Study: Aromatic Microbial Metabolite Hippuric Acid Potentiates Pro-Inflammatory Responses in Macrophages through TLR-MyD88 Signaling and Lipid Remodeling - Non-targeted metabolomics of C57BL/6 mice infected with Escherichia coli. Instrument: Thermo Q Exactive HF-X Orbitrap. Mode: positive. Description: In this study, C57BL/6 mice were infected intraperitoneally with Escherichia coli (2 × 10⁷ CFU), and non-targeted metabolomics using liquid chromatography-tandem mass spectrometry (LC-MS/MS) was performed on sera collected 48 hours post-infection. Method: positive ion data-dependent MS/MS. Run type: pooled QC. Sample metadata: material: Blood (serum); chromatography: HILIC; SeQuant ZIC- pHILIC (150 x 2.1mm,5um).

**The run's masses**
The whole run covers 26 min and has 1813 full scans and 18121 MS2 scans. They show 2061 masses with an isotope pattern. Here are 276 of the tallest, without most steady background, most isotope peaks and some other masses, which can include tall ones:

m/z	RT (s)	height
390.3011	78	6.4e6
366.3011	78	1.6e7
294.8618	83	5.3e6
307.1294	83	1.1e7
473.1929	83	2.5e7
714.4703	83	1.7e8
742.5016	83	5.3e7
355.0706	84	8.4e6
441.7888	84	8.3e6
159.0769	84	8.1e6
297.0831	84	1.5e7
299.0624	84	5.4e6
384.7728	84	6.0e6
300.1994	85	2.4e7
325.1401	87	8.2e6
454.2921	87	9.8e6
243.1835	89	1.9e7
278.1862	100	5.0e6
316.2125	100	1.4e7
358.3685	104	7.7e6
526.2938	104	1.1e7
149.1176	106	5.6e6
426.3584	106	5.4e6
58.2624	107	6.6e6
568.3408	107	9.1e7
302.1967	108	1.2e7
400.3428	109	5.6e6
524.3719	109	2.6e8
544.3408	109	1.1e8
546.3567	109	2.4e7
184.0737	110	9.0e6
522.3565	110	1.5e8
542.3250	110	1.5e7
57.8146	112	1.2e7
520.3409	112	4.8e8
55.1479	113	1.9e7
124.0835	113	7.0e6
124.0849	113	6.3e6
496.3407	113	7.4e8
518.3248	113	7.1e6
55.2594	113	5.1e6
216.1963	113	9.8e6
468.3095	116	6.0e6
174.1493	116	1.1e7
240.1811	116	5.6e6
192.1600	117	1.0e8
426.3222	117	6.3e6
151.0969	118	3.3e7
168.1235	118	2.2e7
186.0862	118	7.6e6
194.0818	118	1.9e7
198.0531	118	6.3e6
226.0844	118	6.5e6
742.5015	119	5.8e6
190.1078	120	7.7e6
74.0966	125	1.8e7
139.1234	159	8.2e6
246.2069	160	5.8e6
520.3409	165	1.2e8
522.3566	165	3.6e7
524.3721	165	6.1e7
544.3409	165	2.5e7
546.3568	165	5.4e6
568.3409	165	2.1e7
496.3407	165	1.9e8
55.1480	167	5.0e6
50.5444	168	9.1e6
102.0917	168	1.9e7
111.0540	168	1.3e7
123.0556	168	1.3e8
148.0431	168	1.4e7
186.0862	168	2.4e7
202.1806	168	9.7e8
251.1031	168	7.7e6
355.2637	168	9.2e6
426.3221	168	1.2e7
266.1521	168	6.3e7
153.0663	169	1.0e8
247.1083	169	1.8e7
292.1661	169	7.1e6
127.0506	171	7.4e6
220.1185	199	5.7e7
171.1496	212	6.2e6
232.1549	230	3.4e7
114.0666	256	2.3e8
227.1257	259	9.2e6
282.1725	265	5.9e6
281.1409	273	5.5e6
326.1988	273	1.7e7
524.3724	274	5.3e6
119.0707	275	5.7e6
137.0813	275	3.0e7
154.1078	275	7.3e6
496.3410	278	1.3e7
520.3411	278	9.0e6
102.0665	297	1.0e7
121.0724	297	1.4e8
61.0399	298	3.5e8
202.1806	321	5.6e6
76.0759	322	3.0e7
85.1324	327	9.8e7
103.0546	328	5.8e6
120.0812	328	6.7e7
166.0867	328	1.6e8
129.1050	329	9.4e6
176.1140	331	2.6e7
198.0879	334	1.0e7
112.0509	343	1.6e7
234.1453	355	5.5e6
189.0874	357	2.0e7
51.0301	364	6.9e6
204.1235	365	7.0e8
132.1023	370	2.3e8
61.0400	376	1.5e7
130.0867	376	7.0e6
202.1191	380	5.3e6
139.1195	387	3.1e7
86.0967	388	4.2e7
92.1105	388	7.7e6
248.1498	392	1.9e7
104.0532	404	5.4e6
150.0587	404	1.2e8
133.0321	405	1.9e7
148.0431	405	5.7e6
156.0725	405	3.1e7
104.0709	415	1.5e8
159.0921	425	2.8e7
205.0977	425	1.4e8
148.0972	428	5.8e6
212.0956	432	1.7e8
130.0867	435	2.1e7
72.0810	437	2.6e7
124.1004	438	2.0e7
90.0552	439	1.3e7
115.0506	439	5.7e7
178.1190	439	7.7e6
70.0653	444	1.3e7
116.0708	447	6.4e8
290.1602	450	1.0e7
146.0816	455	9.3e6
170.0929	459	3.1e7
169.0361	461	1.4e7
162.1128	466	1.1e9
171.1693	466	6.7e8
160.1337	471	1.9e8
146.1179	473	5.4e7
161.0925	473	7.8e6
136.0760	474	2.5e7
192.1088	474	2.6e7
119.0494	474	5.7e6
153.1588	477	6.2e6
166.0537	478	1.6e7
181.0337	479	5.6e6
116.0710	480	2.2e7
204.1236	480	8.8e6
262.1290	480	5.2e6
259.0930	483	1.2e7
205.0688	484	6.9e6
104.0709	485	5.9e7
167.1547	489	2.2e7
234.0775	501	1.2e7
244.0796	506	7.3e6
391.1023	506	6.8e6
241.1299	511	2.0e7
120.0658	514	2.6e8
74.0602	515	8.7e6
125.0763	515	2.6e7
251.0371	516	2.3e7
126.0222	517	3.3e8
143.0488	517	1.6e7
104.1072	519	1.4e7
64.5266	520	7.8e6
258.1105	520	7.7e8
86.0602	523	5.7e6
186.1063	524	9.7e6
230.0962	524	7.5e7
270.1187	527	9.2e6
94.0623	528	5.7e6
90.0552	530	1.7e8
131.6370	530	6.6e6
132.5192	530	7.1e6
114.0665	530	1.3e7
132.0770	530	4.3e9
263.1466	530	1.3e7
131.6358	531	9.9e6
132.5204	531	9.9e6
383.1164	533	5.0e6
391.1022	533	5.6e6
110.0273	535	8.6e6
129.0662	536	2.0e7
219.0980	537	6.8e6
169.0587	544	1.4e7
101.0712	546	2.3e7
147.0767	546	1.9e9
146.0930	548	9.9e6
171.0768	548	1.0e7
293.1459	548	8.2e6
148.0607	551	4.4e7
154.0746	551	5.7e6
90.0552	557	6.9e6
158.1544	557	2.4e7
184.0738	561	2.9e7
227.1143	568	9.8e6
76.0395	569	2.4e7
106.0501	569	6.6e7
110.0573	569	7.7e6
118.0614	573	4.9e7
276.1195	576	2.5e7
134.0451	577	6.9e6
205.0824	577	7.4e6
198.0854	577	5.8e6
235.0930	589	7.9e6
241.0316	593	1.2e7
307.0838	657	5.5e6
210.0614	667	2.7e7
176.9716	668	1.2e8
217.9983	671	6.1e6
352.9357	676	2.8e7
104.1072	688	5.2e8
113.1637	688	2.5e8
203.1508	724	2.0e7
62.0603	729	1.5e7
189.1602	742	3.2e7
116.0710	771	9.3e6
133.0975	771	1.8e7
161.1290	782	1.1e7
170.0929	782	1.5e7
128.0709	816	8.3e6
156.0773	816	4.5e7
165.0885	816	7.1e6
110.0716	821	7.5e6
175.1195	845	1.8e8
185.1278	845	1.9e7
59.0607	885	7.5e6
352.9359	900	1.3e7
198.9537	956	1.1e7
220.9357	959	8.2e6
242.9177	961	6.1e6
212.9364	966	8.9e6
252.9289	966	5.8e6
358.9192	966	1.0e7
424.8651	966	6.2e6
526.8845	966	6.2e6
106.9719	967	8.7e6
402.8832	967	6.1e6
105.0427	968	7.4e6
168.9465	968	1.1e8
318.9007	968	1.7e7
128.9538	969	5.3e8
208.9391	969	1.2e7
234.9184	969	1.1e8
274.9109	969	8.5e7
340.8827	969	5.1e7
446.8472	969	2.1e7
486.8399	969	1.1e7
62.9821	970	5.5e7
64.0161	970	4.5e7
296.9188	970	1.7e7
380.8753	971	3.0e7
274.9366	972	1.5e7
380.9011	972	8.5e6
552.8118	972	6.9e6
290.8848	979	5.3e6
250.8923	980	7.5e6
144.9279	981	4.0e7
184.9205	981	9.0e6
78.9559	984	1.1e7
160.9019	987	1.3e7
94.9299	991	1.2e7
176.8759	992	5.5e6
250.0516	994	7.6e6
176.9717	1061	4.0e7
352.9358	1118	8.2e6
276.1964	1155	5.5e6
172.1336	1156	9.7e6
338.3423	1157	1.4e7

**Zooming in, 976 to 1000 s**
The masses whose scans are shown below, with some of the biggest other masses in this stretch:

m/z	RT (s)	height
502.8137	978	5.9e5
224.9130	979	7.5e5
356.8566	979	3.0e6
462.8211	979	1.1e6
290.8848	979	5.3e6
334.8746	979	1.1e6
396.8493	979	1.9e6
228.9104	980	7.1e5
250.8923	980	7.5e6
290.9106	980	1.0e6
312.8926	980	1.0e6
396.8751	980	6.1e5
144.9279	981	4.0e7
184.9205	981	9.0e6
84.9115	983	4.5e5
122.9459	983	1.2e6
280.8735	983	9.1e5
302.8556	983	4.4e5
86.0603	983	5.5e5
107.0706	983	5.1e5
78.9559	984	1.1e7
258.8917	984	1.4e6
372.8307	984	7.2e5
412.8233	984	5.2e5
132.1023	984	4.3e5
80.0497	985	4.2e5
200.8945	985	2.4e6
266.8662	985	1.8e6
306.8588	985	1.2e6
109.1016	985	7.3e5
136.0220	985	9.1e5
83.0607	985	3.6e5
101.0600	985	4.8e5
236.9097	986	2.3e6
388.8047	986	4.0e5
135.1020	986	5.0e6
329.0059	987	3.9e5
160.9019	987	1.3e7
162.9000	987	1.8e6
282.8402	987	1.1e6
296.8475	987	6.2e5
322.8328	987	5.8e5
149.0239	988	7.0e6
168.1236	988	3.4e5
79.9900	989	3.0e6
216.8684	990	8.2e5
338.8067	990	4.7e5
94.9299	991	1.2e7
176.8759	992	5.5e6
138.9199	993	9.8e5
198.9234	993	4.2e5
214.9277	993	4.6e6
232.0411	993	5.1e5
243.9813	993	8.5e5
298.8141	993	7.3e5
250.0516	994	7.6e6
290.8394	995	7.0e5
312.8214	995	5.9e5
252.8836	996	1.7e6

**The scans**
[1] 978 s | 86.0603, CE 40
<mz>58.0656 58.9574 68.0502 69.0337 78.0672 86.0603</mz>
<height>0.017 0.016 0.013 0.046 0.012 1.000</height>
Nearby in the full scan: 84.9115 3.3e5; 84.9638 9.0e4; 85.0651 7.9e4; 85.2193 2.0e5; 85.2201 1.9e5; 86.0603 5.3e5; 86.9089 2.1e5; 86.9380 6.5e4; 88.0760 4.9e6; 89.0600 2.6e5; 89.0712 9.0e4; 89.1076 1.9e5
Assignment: Ion C4H8NO+, likely [M+H]+ of C4H7NO; structure open.
Peak formulas, by exact mass: m/z 86.0603 C4H8NO+ precursor; m/z 69.0337 C4H5O+ loss of NH3; m/z 68.0502 C4H6N+ loss of H2O; m/z 58.0656 C3H8N+ loss of CO

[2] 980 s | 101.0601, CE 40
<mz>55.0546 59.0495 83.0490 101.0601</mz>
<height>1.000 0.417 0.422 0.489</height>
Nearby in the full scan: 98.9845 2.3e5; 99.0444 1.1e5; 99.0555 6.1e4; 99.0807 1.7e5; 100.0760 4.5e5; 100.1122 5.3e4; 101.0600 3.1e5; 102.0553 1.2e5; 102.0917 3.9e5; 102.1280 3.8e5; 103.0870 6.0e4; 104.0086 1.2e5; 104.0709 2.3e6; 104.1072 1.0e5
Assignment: Ion C5H9O2+, likely [M+H]+ of C5H8O2; structure open. Class: Lactones.
Peak formulas, by exact mass: m/z 101.0601 C5H9O2+ precursor; m/z 83.0490 C5H7O+ loss of H2O; m/z 59.0495 C3H7O+ loss of C2H2O; m/z 55.0546 C4H7+ loss of CH2O2
Chance of each structure for C5H8O2 [M+H]+: 5-valerolactone, O=C1CCCCO1: 0.24; pent-2-enoic acid, CCC=CC(=O)O: 0.09; 4-ethyloxetan-2-one, CCC1CC(=O)O1: 0.05; not listed: 0.62

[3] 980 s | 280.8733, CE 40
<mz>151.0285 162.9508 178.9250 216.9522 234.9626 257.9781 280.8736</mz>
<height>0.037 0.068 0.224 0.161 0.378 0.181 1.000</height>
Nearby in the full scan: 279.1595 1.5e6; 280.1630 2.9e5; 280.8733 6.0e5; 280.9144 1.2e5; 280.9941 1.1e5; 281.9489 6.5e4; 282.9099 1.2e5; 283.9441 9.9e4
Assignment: Reads as inorganic or metal-containing ion.

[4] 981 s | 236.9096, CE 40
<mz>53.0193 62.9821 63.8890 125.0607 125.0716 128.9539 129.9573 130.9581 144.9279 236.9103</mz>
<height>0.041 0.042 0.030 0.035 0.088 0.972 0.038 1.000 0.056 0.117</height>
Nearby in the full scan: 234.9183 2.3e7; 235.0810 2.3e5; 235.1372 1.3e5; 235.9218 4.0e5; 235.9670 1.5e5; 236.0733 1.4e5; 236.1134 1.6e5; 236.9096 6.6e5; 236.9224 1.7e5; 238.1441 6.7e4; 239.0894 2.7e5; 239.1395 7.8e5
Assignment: Reads as inorganic or metal-containing ion.

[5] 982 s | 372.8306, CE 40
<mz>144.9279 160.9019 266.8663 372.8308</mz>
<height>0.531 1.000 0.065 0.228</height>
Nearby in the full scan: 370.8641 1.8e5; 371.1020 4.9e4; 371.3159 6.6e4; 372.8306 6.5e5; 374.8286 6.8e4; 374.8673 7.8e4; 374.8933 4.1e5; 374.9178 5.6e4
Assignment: Reads as inorganic or metal-containing ion.

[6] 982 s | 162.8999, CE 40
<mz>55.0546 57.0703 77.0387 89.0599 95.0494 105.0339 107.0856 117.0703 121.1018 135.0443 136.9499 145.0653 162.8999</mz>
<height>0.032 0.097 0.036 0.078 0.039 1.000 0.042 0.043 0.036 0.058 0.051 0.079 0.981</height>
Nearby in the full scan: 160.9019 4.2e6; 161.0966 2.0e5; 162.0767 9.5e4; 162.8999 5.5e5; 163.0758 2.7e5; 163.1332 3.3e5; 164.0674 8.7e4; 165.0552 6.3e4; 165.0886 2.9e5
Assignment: No annotation. The spectrum may be mixed.

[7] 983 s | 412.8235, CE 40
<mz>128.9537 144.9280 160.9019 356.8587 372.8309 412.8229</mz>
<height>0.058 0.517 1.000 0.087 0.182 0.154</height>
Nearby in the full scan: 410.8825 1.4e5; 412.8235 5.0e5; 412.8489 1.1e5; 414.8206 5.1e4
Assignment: Reads as inorganic or metal-containing ion.

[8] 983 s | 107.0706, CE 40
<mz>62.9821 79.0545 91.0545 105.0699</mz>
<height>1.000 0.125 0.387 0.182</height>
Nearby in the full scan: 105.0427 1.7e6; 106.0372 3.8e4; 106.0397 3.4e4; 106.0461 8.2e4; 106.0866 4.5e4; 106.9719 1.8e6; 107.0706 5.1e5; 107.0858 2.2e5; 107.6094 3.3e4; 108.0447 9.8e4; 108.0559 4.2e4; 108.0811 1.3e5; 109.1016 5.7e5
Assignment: Ion formula C4H11O3+; adduct and structure open. A better scan would help confirm this. Much of the strong signal is not assigned to this ion. The spectrum may be mixed.

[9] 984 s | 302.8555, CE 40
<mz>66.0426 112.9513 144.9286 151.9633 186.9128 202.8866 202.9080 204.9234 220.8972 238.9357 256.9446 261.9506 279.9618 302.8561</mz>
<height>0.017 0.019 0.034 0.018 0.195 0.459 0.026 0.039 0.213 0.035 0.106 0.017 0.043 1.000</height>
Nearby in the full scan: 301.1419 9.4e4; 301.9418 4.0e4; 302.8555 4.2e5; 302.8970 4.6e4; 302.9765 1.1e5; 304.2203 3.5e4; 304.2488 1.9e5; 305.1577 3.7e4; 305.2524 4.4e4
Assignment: Reads as inorganic or metal-containing ion.

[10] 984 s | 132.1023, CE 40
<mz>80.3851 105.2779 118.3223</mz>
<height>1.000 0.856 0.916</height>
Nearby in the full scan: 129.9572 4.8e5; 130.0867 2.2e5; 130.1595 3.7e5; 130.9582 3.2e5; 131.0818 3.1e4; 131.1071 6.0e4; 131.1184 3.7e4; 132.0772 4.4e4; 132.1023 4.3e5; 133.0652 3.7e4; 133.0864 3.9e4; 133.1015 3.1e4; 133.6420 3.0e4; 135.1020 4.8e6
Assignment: Ion formula C6H14NO2+; adduct and structure open. A better scan would help confirm this. Much of the strong signal is not assigned to this ion.

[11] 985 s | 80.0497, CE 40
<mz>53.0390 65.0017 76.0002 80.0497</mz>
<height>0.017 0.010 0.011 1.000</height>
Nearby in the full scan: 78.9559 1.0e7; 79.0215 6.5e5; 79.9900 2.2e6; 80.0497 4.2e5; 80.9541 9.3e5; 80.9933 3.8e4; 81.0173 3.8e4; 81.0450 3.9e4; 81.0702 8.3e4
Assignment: Ion formula C5H6N+; adduct and structure open. The spectrum may be mixed.

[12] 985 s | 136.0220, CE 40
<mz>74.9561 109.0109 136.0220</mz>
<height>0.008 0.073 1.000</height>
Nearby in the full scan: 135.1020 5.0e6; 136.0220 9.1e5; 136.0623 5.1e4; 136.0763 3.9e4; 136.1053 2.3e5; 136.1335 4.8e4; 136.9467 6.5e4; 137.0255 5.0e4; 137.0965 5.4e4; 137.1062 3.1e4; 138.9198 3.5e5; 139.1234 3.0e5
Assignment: Ion formula C7H6NS+; adduct and structure open. A better scan would help confirm this.
Peak formulas, by exact mass: m/z 136.0220 C7H6NS+ precursor; m/z 109.0109 C6H5S+ loss of HCN

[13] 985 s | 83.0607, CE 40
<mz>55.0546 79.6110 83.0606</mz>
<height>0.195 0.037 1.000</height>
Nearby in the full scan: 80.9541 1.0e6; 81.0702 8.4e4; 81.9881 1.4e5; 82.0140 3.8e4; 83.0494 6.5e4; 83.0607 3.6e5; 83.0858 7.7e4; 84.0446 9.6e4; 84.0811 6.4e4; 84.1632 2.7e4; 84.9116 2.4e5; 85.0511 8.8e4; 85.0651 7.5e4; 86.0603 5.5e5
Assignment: Ion formula C4H7N2+; adduct and structure open. A better scan would help confirm this.

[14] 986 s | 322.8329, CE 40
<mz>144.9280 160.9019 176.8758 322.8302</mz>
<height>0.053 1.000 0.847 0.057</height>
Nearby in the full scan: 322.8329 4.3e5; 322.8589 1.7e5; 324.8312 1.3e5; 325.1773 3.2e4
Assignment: Reads as inorganic or metal-containing ion.

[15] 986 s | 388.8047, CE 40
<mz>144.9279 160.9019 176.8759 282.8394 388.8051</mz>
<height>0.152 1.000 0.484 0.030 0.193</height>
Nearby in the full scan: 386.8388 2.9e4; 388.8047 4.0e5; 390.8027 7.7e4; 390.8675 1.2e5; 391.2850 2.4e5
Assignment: Reads as inorganic or metal-containing ion.

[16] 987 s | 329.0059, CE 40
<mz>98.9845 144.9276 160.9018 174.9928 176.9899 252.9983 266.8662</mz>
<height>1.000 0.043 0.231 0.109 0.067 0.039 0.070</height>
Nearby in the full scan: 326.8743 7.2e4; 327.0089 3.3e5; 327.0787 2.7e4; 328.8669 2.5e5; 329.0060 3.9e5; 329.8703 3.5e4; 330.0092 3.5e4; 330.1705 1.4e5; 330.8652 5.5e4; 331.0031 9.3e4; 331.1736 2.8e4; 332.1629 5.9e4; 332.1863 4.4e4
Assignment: Tentative composition C9H19Cl3O4P+. Class: Organic phosphoric acids and derivatives. What was isolated is the M+2 isotope of that ion.

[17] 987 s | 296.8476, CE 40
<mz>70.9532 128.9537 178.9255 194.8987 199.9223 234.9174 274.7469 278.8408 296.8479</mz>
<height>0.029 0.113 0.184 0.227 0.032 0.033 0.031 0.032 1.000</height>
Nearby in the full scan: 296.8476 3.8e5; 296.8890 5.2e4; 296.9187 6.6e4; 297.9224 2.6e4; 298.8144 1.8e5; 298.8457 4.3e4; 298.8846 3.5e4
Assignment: Reads as inorganic or metal-containing ion.

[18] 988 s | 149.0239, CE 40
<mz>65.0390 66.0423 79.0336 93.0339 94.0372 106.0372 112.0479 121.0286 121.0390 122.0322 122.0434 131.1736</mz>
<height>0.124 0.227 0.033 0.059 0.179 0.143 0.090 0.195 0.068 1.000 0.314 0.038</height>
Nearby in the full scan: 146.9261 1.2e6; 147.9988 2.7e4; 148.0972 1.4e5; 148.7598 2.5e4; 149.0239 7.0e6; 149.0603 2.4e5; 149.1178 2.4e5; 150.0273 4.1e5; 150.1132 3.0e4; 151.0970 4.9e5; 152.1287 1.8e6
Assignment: Tentative composition C8H5O3+. Much of the strong signal is not assigned to this ion.

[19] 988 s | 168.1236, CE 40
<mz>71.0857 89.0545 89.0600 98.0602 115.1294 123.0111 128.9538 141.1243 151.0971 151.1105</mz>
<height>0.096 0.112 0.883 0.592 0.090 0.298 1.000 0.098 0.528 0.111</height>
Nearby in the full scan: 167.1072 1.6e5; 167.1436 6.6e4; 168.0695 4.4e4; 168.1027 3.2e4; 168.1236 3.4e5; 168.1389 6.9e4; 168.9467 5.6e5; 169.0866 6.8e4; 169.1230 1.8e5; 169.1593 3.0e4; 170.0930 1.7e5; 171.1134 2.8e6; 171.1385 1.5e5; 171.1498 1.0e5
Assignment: Ion formula C6H18NO4+; adduct and structure open. Class: Organooxygen compounds. A better scan would help confirm this.
Peak formulas, by exact mass: m/z 151.0971 C6H15O4+ loss of NH3; m/z 89.0600 C4H9O2+; m/z 71.0857 C5H11+

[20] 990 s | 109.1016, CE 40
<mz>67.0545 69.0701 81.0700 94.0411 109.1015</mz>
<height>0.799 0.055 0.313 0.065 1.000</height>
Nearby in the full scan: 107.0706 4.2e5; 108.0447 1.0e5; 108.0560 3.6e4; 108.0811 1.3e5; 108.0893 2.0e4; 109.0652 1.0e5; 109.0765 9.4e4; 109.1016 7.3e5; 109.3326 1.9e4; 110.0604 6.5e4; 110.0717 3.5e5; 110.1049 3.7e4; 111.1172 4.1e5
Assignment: Tentative composition C8H13+.
Peak formulas, by exact mass: m/z 109.1015 C8H13+ precursor; m/z 81.0700 C6H9+ loss of C2H4; m/z 69.0701 C5H9+ loss of C3H4; m/z 67.0545 C5H7+ loss of C3H6

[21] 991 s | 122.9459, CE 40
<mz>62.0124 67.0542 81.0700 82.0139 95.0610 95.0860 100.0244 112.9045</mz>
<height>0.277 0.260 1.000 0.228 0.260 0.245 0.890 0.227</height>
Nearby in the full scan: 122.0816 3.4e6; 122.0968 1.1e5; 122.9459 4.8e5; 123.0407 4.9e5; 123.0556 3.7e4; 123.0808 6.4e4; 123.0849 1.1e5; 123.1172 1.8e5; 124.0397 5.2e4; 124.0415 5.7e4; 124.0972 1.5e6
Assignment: No confident match or formula. The spectrum may be mixed.

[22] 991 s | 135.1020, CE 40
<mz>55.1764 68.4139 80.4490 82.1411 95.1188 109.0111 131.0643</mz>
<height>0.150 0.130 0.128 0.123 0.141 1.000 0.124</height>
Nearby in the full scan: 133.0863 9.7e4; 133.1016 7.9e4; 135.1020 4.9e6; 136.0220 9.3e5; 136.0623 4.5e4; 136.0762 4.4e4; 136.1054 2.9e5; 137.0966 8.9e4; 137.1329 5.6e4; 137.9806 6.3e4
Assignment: Tentative composition C6H15O3+. Much of the strong signal is not assigned to this ion.

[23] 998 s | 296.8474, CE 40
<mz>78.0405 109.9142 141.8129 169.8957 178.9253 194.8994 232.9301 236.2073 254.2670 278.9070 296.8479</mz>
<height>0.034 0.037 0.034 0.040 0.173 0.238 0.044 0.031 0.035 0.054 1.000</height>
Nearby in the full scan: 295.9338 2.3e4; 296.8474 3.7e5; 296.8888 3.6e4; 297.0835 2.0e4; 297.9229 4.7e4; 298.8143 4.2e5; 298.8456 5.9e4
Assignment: Reads as inorganic or metal-containing ion.

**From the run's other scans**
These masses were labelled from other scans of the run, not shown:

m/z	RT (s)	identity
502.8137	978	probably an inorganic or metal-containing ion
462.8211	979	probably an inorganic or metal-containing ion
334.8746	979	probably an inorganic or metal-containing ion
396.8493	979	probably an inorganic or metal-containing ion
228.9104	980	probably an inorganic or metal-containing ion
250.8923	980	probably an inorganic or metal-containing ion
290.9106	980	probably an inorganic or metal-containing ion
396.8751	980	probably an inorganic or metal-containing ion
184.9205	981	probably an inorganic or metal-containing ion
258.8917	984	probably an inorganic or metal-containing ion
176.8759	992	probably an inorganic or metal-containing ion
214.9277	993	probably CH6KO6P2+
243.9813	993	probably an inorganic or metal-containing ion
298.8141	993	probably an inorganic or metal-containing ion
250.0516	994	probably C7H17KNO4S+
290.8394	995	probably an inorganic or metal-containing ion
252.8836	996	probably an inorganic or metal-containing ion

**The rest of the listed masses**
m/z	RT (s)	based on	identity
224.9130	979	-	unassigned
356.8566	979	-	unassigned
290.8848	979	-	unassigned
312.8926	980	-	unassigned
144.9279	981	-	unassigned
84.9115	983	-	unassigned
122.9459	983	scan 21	unassigned
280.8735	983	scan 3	probably an inorganic or metal-containing ion
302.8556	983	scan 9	probably an inorganic or metal-containing ion
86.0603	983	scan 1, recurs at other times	probably C4H7NO [M+H]+ (perhaps background, or a peak's tail)
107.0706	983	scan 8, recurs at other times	probably C4H11O3+ (the spectrum may be mixed) (perhaps background, or a peak's tail)
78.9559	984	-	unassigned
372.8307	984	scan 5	probably an inorganic or metal-containing ion
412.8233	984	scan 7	probably an inorganic or metal-containing ion
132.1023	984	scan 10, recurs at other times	probably C6H14NO2+ (the spectrum may be mixed) (perhaps background, or a peak's tail)
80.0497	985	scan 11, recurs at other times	probably C5H6N+ (the spectrum may be mixed) (perhaps background, or a peak's tail)
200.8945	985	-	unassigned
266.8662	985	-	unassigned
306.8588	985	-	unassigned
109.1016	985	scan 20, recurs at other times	tentatively C8H13+ (perhaps background, or a peak's tail)
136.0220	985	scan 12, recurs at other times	probably C7H6NS+ (perhaps background, or a peak's tail)
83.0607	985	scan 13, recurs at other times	probably C4H7N2+ (perhaps background, or a peak's tail)
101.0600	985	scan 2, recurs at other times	probably C5H8O2 [M+H]+ (perhaps background, or a peak's tail)
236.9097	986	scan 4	probably an inorganic or metal-containing ion
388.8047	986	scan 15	probably an inorganic or metal-containing ion
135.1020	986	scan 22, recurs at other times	tentatively C6H15O3+ (the spectrum may be mixed) (perhaps background, or a peak's tail)
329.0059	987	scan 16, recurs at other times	perhaps an isotope peak of C9H19Cl3O4P+ (perhaps background, or a peak's tail)
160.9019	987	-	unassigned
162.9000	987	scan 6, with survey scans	probably an isotope peak of 160.9019
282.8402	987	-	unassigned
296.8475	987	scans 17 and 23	probably an inorganic or metal-containing ion
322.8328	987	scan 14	probably an inorganic or metal-containing ion
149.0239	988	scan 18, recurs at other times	tentatively C8H5O3+ (the spectrum may be mixed) (perhaps background, or a peak's tail)
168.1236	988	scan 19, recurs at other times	probably C6H18NO4+ (perhaps background, or a peak's tail)
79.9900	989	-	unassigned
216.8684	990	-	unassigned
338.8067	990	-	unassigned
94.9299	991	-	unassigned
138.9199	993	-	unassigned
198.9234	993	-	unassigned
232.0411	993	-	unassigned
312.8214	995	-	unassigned